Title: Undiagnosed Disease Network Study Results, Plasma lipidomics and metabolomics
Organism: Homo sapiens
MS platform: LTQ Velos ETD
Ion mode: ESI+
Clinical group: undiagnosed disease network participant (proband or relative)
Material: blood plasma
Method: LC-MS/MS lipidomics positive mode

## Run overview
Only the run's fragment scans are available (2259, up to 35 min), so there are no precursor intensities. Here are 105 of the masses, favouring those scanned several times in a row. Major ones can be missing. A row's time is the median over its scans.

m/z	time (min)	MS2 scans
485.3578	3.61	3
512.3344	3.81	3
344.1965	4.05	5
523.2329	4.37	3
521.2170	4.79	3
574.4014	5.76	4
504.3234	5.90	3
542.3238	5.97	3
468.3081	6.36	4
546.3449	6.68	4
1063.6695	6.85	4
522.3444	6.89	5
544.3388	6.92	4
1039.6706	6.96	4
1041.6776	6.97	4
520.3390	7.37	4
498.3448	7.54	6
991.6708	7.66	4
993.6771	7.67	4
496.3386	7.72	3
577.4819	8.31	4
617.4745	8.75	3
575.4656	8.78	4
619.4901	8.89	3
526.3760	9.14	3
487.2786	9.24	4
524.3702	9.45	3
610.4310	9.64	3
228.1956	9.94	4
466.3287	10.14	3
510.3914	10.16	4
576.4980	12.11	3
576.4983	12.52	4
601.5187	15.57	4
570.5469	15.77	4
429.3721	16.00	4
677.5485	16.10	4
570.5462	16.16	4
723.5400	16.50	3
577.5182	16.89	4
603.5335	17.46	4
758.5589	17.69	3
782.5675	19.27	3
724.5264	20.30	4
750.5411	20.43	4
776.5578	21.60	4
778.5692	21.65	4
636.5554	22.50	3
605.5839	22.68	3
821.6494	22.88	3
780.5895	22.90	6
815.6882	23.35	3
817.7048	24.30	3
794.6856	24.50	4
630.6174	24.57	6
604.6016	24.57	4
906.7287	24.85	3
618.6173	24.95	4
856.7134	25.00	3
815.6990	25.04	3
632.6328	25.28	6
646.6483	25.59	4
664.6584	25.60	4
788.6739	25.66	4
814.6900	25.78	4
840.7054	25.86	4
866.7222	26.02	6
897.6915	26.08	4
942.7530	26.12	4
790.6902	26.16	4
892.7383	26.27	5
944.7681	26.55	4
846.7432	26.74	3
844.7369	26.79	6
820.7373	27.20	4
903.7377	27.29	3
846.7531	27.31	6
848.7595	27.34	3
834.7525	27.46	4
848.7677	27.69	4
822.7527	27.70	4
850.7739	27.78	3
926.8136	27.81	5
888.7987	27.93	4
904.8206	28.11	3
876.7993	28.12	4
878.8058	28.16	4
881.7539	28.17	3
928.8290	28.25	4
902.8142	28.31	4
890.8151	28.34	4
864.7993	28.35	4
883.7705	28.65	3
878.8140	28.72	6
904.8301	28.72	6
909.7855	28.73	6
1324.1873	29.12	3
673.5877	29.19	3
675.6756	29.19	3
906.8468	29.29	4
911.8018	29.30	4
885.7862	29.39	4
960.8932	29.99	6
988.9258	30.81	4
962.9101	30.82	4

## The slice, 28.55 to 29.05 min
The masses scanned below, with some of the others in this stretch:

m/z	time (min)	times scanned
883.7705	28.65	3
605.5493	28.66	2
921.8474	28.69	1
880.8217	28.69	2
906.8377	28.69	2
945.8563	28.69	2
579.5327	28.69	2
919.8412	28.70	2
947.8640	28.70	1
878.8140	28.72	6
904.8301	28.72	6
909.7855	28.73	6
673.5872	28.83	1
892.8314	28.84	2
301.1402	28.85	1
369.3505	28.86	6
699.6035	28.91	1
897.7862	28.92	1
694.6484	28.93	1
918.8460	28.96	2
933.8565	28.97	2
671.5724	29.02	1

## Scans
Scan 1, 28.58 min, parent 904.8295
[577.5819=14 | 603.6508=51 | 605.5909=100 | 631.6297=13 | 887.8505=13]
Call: Tentative composition C57H110NO6+.

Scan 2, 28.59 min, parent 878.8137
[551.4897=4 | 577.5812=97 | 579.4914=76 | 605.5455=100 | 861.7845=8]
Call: Ion formula C55H108NO6+; adduct and structure open. A better scan would help confirm this.

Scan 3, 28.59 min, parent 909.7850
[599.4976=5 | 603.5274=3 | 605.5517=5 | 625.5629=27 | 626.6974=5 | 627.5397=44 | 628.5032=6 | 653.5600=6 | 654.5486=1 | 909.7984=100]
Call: Ion formula C57H106NaO6+; adduct and structure open. A better scan would help confirm this.

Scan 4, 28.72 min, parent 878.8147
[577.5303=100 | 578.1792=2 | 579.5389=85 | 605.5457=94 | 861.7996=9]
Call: Ion formula C55H108NO6+; adduct and structure open. A better scan would help confirm this.

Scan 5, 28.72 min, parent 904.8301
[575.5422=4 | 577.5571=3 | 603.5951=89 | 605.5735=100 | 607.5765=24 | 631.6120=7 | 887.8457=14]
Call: Ion formula C57H110NO6+; adduct and structure open. Class: Glycerolipids. A better scan would help confirm this.

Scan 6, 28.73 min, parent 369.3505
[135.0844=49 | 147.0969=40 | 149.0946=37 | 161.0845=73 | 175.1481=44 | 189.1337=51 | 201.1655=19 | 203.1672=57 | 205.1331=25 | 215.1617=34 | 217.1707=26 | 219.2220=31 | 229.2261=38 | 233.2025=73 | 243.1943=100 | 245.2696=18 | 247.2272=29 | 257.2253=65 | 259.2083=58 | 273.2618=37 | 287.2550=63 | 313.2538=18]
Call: Tentative composition C27H45+. A better scan would help confirm this. Much of the strong signal is not assigned to this ion.

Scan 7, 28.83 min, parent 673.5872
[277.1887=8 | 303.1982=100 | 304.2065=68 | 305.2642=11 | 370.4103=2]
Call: Tentative composition C47H77O2+. A better scan would help confirm this.

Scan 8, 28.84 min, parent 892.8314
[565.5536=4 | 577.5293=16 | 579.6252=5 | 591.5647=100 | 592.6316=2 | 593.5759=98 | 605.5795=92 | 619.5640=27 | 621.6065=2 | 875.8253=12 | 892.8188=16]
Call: Tentative composition C56H110NO6+.

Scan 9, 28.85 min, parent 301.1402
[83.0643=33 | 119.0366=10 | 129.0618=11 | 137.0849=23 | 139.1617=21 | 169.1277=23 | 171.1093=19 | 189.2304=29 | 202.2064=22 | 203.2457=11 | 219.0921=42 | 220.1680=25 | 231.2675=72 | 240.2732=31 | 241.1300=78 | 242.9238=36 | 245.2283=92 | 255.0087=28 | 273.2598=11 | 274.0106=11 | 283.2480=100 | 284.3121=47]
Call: Tentative composition C16H22NaO4+. A better scan would help confirm this. Much of the strong signal is not assigned to this ion.

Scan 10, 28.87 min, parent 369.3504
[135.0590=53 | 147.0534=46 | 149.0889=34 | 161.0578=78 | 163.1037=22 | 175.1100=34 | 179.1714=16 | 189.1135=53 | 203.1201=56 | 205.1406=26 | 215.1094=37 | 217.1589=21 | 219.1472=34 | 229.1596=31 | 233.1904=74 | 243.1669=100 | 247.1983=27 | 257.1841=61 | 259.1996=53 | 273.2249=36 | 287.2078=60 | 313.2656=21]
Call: Ion formula C27H45+; adduct and structure open. A better scan would help confirm this. Much of the strong signal is not assigned to this ion.

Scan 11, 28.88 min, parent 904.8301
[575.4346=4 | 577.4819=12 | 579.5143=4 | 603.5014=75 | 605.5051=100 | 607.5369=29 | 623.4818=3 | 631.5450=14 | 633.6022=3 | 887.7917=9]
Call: Tentative composition C57H110NO6+. Much of the strong signal is not assigned to this ion.

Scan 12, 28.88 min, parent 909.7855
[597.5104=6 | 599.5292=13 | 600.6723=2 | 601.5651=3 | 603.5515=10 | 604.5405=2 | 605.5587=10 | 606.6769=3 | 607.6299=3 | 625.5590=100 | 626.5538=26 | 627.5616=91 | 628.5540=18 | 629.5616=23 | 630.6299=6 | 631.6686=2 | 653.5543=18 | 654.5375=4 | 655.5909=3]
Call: Ion formula C57H106NaO6+; adduct and structure open. A better scan would help confirm this.

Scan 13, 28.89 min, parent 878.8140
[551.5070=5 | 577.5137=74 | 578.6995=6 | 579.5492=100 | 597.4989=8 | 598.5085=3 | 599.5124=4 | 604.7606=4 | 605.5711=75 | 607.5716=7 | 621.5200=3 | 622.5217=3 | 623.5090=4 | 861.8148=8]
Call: Ion formula C55H108NO6+; adduct and structure open.

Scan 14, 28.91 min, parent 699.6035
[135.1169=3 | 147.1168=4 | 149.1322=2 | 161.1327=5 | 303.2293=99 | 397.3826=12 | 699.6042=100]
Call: [M+Na]+ of C47H80O2; probably SE 29:1/18:2, CCCCCC=CCC=CCCCCCCCC(=O)OC1CCC2(C)C(=CCC3C2CCC2(C)C(C(C)CCC(CC)C(C)C)CCC32)C1 or a near isomer. Class: Steroids and steroid derivatives.
Annotated peaks: 161.1327 C12H17+; 303.2293 C18H32NaO2+; 397.3826 C29H49+; 699.6042 C47H80NaO2+ precursor

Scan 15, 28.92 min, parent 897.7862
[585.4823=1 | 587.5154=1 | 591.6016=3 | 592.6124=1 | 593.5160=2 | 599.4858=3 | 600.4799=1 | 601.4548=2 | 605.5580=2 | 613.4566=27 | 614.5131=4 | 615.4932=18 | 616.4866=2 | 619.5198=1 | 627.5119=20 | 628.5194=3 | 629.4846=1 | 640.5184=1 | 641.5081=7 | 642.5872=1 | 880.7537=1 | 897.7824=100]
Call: Tentative composition C56H106NaO6+. A better scan would help confirm this.

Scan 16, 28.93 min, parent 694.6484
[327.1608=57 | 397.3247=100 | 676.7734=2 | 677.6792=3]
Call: Elutes with scan 14, and the two masses fit one molecule, C47H80O2, as [M+Na]+ there and [M+NH4]+ here. That would make the ion C47H84NO2+.

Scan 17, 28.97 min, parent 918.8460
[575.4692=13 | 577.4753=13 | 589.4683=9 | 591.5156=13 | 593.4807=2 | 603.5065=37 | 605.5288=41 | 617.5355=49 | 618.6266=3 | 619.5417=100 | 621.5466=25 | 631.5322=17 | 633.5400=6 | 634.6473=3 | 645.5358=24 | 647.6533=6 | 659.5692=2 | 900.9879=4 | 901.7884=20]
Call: Ion formula C58H112NO6+; adduct and structure open. Much of the strong signal is not assigned to this ion.

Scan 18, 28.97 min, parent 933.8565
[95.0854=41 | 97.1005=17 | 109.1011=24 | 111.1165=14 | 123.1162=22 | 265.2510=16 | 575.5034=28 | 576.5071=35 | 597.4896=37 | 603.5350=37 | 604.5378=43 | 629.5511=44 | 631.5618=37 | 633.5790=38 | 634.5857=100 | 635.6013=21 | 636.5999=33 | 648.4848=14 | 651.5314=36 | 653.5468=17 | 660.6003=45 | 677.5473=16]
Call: Tentative composition C58H113N2O6+. A better scan would help confirm this.
Annotated peaks: 95.0854 C7H11+; 97.1005 C7H13+; 109.1011 C8H13+; 111.1165 C8H15+; 123.1162 C9H15+; 575.5034 C37H67O4+; 603.5350 C39H71O4+; 631.5618 C36H75N2O6+; 651.5314 C38H71N2O6+; 653.5468 C38H73N2O6+

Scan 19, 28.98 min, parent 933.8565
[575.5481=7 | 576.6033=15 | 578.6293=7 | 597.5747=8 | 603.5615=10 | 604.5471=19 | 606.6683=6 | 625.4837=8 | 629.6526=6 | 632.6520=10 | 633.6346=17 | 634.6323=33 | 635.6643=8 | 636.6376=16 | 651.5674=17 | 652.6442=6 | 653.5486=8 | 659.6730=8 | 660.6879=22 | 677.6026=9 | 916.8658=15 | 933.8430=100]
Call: Tentative composition C58H113N2O6+. A better scan would help confirm this.

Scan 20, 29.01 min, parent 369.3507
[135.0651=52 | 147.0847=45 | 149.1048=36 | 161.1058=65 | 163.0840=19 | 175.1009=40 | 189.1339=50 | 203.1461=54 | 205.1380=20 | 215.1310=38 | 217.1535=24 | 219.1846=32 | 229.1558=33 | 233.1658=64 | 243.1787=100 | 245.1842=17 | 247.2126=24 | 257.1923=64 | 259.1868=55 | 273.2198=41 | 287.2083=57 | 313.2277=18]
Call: Ion formula C27H45+; adduct and structure open. A better scan would help confirm this. Much of the strong signal is not assigned to this ion.

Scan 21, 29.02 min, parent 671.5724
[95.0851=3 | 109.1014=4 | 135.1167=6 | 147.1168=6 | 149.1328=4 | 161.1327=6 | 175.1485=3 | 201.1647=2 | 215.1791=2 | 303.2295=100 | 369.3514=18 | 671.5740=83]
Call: Tentatively the lipid CE 18:2 (C45H76O2, [M+Na]+).
Annotated peaks: 109.1014 C8H13+; 135.1167 C10H15+; 147.1168 C11H15+; 161.1327 C12H17+; 303.2295 C18H32NaO2+; 369.3514 C27H45+; 671.5740 C45H76NaO2+ precursor

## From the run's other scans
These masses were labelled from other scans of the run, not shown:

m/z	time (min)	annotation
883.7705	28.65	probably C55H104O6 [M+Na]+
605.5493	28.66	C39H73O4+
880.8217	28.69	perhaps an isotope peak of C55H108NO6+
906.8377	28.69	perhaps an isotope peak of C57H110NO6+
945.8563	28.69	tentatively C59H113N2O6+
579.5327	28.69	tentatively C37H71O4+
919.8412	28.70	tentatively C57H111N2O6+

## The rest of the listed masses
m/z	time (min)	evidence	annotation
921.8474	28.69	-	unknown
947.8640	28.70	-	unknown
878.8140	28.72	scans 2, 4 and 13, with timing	probably [M+NH4]+ of the molecule that gives 883.7705 (C55H104O6)
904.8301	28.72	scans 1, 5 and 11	tentatively C57H110NO6+
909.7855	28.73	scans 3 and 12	probably C57H106NaO6+
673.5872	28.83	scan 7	tentatively C47H77O2+
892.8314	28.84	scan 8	tentatively C56H110NO6+
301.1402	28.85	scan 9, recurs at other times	tentatively C16H22NaO4+ (the spectrum may be mixed) (perhaps background, or a peak's tail)
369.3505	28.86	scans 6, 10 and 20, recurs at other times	tentatively C27H45+ (the spectrum may be mixed) (perhaps background, or a peak's tail)
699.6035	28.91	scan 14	likely SE 29:1/18:2 or an isomer, C47H80O2 [M+Na]+
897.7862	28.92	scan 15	tentatively C56H106NaO6+
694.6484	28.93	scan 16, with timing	probably [M+NH4]+ of the molecule that gives 699.6035 (likely SE 29:1/18:2 or an isomer)
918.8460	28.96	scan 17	probably C58H112NO6+ (the spectrum may be mixed)
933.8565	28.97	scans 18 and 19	tentatively C58H113N2O6+
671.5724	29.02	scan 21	tentatively CE 18:2, C45H76O2 [M+Na]+

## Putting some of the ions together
- At 28.65 min, 2 masses probably come from one molecule, C55H104O6: 883.7705 [M+Na]+ and 878.8140 [M+NH4]+.
- At 28.91 min, 2 masses probably come from one molecule, likely SE 29:1/18:2 or an isomer (C47H80O2): 699.6035 [M+Na]+ and 694.6484 [M+NH4]+.